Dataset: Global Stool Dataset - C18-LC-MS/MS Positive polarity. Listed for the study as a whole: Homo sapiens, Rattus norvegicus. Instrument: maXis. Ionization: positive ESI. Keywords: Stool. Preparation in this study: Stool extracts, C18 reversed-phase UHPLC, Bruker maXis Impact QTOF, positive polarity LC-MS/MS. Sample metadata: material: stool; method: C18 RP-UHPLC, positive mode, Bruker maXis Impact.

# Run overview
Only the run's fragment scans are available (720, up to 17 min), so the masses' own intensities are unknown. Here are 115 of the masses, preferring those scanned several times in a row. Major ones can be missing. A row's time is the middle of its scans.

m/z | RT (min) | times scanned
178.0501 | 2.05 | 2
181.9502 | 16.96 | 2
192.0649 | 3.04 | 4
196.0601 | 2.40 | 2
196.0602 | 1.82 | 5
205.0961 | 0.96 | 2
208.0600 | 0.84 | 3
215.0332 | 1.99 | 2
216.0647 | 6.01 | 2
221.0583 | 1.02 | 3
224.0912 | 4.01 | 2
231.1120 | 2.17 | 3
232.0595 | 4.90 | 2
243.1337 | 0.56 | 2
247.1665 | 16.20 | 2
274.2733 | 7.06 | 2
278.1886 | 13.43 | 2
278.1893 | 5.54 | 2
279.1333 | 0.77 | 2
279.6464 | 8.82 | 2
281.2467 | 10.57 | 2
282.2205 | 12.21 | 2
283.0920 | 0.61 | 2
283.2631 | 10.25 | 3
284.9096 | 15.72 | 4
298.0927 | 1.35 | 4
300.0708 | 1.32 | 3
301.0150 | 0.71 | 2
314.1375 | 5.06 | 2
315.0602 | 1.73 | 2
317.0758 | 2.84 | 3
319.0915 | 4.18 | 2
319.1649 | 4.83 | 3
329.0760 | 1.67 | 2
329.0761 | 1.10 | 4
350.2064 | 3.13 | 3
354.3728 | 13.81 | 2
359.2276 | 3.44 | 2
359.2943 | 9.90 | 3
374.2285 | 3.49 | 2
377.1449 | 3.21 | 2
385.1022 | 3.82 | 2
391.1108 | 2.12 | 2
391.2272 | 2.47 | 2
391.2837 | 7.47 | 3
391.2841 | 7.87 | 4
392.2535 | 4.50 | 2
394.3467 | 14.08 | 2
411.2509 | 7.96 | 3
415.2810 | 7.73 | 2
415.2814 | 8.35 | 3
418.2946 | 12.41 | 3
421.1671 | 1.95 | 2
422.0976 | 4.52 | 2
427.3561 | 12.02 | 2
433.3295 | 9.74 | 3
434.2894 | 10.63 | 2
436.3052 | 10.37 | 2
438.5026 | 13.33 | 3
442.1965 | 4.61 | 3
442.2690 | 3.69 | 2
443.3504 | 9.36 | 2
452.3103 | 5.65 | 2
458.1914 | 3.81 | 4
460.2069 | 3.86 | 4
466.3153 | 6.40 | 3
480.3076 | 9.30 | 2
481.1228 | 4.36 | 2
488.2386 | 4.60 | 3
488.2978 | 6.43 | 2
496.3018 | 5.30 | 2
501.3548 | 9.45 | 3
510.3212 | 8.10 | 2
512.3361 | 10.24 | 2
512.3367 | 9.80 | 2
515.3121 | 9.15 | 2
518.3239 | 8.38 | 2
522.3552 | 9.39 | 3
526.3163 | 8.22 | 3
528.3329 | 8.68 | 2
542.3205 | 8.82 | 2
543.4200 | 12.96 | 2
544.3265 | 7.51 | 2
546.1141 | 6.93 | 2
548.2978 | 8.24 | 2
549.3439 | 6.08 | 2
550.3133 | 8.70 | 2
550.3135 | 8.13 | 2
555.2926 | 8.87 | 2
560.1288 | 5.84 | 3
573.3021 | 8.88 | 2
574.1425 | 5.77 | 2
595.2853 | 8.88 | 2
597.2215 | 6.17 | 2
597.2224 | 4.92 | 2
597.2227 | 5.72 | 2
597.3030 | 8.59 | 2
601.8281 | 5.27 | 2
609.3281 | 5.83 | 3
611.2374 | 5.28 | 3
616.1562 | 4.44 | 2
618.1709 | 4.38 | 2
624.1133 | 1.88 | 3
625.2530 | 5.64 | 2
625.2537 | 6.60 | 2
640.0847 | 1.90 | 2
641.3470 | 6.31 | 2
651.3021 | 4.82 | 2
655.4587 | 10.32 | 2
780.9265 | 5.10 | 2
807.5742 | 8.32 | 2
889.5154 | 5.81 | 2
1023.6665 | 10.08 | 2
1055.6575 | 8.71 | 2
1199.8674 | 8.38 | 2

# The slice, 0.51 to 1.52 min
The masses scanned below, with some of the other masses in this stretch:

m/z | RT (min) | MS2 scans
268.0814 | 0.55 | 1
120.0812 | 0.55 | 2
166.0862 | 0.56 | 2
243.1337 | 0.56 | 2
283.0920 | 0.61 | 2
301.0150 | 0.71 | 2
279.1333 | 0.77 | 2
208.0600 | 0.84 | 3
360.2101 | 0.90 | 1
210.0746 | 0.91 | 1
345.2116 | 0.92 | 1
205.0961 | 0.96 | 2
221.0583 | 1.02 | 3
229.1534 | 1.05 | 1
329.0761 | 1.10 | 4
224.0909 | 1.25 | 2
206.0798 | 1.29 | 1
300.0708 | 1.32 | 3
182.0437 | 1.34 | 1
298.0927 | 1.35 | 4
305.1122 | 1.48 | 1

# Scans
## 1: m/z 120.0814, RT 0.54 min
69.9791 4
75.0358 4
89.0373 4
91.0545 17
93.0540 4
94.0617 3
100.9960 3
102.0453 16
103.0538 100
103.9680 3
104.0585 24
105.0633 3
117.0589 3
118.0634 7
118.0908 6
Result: Composition C8H10N+; not identified further. This scan alone may not settle the call.
Annotated peaks:
- 89.0373 = C7H5+ loss of CH5N
- 91.0545 = C7H7+ loss of CH3N
- 102.0453 = C8H6+•
- 103.0538 = C8H7+ loss of NH3

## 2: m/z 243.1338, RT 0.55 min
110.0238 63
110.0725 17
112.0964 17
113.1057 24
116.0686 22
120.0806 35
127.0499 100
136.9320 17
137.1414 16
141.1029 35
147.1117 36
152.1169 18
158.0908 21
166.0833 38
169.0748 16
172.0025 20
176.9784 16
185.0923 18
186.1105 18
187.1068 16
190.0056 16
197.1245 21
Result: Best ion formula, uncertain: C11H19N2O4+. This scan alone may not settle the call.

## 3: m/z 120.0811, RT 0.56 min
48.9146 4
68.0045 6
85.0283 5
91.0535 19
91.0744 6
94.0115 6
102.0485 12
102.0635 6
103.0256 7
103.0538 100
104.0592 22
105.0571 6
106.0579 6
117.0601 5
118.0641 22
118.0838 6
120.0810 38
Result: Composition C8H10N+; not identified further. This scan alone may not settle the call.
Annotated peaks:
- 91.0535 = C7H7+ loss of CH3N
- 103.0538 = C8H7+ loss of NH3
- 120.0810 = C8H10N+ (precursor)

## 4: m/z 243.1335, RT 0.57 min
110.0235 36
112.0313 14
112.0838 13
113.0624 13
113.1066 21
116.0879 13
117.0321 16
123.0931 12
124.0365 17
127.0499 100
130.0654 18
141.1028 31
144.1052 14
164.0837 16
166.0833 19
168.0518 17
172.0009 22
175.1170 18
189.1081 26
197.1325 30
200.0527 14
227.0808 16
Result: Best ion formula, uncertain: C11H19N2O4+. Much of the strong signal is not assigned to this ion.

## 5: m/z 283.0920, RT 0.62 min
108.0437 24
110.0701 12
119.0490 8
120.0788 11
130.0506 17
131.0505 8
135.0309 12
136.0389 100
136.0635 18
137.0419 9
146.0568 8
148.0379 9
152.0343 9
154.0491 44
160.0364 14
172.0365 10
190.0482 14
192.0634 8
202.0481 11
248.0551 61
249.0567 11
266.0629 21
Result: Tentatively NC(CCC(=O)Nc1ccc(O)c(C(=O)O)c1)C(=O)O (C12H14N2O6, [M+H]+).
Annotated peaks:
- 108.0437 = C6H6NO+
- 119.0490 = C8H7O+
- 135.0309 = C7H5NO2+•
- 136.0389 = C7H6NO2+
- 136.0635 = C7H8N2O+•
- 148.0379 = C8H6NO2+
- 152.0343 = C7H6NO3+
- 154.0491 = C7H8NO3+
- 172.0365 = C7H8O5+•
- 190.0482 = C10H8NO3+ loss of C2H7NO3
- 192.0634 = C10H10NO3+ loss of C2H5NO3
- 202.0481 = C11H8NO3+
- 248.0551 = C12H10NO5+ loss of H2O + NH3
Candidates for C12H14N2O6 [M+H]+, with the chance of each:
- NC(CCC(=O)Nc1ccc(O)c(C(=O)O)c1)C(=O)O 0.51
- Nc1ccc(O)c(C(=O)O)c1C(=O)CCC(N)C(=O)O 0.04
- none of these 0.45

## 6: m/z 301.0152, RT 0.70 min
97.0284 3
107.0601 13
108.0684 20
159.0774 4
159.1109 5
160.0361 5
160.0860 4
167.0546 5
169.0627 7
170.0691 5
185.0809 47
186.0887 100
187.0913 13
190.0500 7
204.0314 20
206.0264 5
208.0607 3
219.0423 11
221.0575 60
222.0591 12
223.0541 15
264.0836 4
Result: Losses from the precursor: SO3 to 221.0575. Tentative formulas, best first: C10H10ClN4O3S+, score 0.15.

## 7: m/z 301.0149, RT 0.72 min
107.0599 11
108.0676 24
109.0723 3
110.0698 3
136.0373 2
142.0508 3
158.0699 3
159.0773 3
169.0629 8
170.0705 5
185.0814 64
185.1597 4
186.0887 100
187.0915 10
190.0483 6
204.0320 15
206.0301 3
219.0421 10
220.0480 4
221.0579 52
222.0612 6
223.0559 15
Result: Losses from the precursor: SO3 to 221.0579. Tentative formulas, best first: C10H10ClN4O3S+, score 0.16.

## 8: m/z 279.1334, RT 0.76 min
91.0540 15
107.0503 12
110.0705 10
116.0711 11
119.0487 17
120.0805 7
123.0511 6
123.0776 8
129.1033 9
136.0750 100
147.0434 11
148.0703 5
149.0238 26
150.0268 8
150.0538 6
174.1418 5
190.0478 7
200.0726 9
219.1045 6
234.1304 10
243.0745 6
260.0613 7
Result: Best ion formula, uncertain: C14H19N2O4+.
Annotated peaks:
- 91.0540 = C7H7+
- 116.0711 = C5H10NO2+
- 119.0487 = C8H7O+
- 120.0805 = C8H10N+
- 136.0750 = C8H10NO+
- 147.0434 = C9H7O2+
- 149.0238 = C8H5O3+
- 150.0538 = C8H8NO2+
- 190.0478 = C10H8NO3+ loss of C4H11NO

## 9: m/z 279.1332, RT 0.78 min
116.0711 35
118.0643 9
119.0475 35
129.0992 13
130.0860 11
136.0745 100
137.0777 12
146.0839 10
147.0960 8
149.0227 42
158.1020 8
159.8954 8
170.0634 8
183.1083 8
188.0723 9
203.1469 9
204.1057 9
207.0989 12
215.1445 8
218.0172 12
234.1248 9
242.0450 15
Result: Best ion formula, uncertain: C14H19N2O4+.
Annotated peaks:
- 116.0711 = C5H10NO2+
- 118.0643 = C8H8N+
- 119.0475 = C8H7O+
- 130.0860 = C6H12NO2+
- 136.0745 = C8H10NO+
- 149.0227 = C8H5O3+

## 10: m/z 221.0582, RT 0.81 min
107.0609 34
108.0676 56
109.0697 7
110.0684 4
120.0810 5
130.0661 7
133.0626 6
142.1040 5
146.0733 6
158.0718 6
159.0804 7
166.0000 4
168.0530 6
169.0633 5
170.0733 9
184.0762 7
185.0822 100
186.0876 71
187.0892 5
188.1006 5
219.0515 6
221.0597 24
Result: Ion C10H10ClN4+, likely [M+H]+ of C10H9ClN4; structure open. This scan alone may not settle the call.
Annotated peaks:
- 107.0609 = C6H7N2+
- 108.0676 = C6H8N2+•
- 120.0810 = C8H10N+
- 185.0822 = C10H9N4+ loss of HCl
- 221.0597 = C10H10ClN4+ (precursor)
Candidates for C10H9ClN4 [M+H]+, with the chance of each:
- 4-N-(6-chloropyridazin-3-yl)benzene-1,4-diamine, Nc1ccc(Nc2ccc(Cl)nn2)cc1 0.16
- none of these 0.84

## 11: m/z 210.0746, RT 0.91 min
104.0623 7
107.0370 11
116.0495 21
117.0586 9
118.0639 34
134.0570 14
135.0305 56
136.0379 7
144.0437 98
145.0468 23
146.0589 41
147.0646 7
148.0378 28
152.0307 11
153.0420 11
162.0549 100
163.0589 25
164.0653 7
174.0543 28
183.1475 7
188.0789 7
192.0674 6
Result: Ion C10H12NO4+, likely [M+H]+ of C10H11NO4; structure open.
Annotated peaks:
- 107.0370 = C6H5NO+•
- 116.0495 = C8H6N+ loss of C2H6O4
- 118.0639 = C8H8N+ loss of C2H4O4
- 135.0305 = C7H5NO2+•
- 136.0379 = C7H6NO2+ loss of C3H6O2
- 144.0437 = C9H6NO+
- 146.0589 = C9H8NO+ loss of CH2O2 + H2O
- 148.0378 = C8H6NO2+ loss of C2H6O2
- 153.0420 = C7H7NO3+•
- 162.0549 = C9H8NO2+ loss of CH4O2
- 174.0543 = C10H8NO2+ loss of 2 H2O

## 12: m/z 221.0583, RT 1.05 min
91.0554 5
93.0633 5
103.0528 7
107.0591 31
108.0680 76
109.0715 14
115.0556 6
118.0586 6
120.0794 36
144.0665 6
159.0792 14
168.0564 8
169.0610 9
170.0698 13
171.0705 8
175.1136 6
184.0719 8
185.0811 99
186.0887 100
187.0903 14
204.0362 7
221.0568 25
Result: Ion C10H10ClN4+, likely [M+H]+ of C10H9ClN4; structure open.
Annotated peaks:
- 103.0528 = C8H7+
- 107.0591 = C6H7N2+
- 108.0680 = C6H8N2+•
- 120.0794 = C8H10N+
- 159.0792 = C9H9N3+•
- 170.0698 = C10H8N3+ loss of H2ClN
- 185.0811 = C10H9N4+ loss of HCl
- 186.0887 = C10H10N4+•
- 221.0568 = C10H10ClN4+ (precursor)
Candidates for C10H9ClN4 [M+H]+, with the chance of each:
- 4-N-(6-chloropyridazin-3-yl)benzene-1,4-diamine, Nc1ccc(Nc2ccc(Cl)nn2)cc1 0.27
- 4-N-(5-chloropyrimidin-2-yl)benzene-1,4-diamine, Nc1ccc(Nc2ncc(Cl)cn2)cc1 0.04
- Nc1ccc(Nc2nccc(Cl)n2)cc1 (in silico) 0.03
- none of these 0.66

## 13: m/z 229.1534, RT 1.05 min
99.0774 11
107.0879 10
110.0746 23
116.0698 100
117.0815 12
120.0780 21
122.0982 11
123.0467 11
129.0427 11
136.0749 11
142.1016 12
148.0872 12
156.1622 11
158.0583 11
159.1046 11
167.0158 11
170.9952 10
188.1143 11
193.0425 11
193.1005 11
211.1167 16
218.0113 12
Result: Best ion formula, uncertain: C11H21N2O3+. This scan alone may not settle the call.

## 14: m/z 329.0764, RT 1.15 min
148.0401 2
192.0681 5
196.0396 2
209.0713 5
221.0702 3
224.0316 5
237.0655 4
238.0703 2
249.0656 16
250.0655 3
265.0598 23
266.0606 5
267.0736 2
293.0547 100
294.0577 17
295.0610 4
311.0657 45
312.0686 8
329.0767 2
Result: Ion C16H13N2O6+, likely [M+H]+ of C16H12N2O6; structure open.
Annotated peaks:
- 209.0713 = C13H9N2O+
- 249.0656 = C15H9N2O2+ loss of CH4O4
- 265.0598 = C15H9N2O3+ loss of CH2O2 + H2O
- 293.0547 = C16H9N2O4+ loss of 2 H2O
- 311.0657 = C16H11N2O5+ loss of H2O
- 329.0767 = C16H13N2O6+ (precursor)
Candidates for C16H12N2O6 [M+H]+, with the chance of each:
- Actinocin, Cc1c2oc3c(C)ccc(C(=O)O)c3nc-2c(C(=O)O)c(N)c1=O 0.11
- none of these 0.89

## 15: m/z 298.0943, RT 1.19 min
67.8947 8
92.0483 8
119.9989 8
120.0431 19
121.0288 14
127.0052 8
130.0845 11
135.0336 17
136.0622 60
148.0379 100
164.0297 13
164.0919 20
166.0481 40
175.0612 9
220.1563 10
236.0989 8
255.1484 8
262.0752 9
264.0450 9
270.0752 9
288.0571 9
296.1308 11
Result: Best ion formula, uncertain: C11H16N5O3S+. This scan alone may not settle the call.
Annotated peaks:
- 92.0483 = C6H6N+
- 120.0431 = C7H6NO+
- 121.0288 = C7H5O2+
- 148.0379 = C8H6NO2+
- 164.0919 = C7H10N5+
- 175.0612 = C8H7N4O+
- 262.0752 = C11H12N5OS+ loss of 2 H2O

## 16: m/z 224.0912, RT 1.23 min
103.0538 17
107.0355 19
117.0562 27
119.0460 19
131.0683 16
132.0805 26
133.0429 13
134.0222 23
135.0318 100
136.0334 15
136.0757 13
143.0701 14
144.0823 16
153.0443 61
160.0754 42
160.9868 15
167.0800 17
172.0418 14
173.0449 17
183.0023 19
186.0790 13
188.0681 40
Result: Ion C11H14NO4+, likely [M+H]+ of C11H13NO4; structure open.

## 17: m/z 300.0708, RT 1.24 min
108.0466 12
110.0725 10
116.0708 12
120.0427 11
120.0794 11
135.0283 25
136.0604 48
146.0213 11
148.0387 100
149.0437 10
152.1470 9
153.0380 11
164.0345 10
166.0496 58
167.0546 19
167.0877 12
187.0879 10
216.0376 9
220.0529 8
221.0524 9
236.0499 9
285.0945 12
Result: Best ion formula, uncertain: C12H14NO8+.
Annotated peaks:
- 116.0708 = C5H10NO2+
- 120.0794 = C8H10N+
- 135.0283 = C4H7O5+
- 136.0604 = C4H10NO4+
- 148.0387 = C8H6NO2+
- 153.0380 = C4H9O6+
- 164.0345 = C8H6NO3+
- 166.0496 = C8H8NO3+

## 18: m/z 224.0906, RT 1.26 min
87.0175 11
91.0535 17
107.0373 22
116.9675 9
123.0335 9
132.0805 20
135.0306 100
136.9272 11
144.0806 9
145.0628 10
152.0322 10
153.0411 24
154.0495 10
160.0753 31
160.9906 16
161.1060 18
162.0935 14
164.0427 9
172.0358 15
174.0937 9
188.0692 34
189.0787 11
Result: Best ion formula, uncertain: C11H14NO4+.
Annotated peaks:
- 91.0535 = C7H7+
- 132.0805 = C9H10N+ loss of C2H4O4
- 135.0306 = C7H5NO2+•
- 144.0806 = C10H10N+ loss of CH4O4
- 153.0411 = C7H7NO3+•
- 154.0495 = C7H8NO3+ loss of C4H6O
- 160.0753 = C10H10NO+ loss of CH2O2 + H2O
- 188.0692 = C11H10NO2+ loss of 2 H2O
- 189.0787 = C11H11NO2+•

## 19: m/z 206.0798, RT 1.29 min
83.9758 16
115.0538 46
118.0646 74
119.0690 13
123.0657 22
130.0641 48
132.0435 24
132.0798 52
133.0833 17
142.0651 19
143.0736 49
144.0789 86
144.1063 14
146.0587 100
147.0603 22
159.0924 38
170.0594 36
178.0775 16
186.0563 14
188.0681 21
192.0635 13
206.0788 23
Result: Tentatively Indolelactic acid, O=C(O)C(O)Cc1c[nH]c2ccccc12 (C11H11NO3, [M+H]+).

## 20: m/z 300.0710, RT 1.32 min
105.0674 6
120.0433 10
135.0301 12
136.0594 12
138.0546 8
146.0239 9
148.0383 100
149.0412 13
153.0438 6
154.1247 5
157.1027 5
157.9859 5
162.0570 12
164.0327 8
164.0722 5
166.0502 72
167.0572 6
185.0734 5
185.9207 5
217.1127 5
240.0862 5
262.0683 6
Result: Ion C12H14NO8+, likely [M+H]+ of C12H13NO8; structure open.
Annotated peaks:
- 120.0433 = C7H6NO+
- 135.0301 = C7H5NO2+•
- 136.0594 = C4H10NO4+
- 138.0546 = C7H8NO2+
- 148.0383 = C8H6NO2+
- 164.0327 = C8H6NO3+
- 166.0502 = C8H8NO3+

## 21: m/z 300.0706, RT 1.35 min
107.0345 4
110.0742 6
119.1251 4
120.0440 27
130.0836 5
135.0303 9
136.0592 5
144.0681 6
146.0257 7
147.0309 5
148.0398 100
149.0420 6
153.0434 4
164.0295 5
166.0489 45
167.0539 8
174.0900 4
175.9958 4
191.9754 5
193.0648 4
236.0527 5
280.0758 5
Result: Composition C12H14NO8+; not identified further. This scan alone may not settle the call.

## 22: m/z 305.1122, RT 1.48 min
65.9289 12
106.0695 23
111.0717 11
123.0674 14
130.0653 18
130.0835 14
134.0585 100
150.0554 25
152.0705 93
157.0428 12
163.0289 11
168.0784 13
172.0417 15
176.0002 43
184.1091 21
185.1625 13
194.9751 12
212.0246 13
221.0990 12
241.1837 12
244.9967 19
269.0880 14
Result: Composition C15H17N2O5+; not identified further. This scan alone may not settle the call.

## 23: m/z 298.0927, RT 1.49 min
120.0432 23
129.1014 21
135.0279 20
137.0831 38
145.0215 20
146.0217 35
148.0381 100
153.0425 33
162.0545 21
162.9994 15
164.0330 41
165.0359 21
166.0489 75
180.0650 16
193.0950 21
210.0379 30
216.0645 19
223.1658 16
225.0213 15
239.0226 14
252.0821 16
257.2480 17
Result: Best ion formula, uncertain: C13H16NO7+.
Annotated peaks:
- 120.0432 = C7H6NO+
- 135.0279 = C4H7O5+
- 137.0831 = C8H11NO+•
- 148.0381 = C8H6NO2+
- 153.0425 = C7H7NO3+•
- 162.0545 = C9H8NO2+
- 164.0330 = C8H6NO3+
- 166.0489 = C8H8NO3+
- 180.0650 = C9H10NO3+
- 210.0379 = C9H8NO5+ loss of C4H8O2
- 216.0645 = C12H10NO3+

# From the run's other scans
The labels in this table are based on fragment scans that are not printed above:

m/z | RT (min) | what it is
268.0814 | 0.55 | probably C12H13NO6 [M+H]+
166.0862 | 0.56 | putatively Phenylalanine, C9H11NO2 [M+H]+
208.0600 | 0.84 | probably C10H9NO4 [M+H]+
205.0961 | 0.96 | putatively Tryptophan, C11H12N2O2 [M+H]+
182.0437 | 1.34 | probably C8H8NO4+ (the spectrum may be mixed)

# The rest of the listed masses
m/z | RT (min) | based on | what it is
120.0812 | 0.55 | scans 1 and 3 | probably C8H10N+
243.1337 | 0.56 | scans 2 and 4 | tentatively C11H19N2O4+
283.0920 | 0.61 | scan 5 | tentatively NC(CCC(=O)Nc1ccc(O)c(C(=O)O)c1)C(=O)O, C12H14N2O6 [M+H]+
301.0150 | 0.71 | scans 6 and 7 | unknown
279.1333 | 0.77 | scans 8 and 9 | tentatively C14H19N2O4+
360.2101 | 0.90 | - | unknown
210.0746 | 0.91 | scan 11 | probably C10H11NO4 [M+H]+
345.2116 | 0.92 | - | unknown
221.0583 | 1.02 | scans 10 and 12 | probably C10H9ClN4 [M+H]+
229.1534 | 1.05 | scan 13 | tentatively C11H21N2O3+
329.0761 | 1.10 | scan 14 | probably C16H12N2O6 [M+H]+
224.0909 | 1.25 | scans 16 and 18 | probably C11H13NO4 [M+H]+
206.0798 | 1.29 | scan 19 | tentatively Indolelactic acid, C11H11NO3 [M+H]+
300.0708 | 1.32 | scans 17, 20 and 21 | probably C12H13NO8 [M+H]+
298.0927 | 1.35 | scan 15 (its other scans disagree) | tentatively C11H16N5O3S+
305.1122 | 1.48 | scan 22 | probably C15H17N2O5+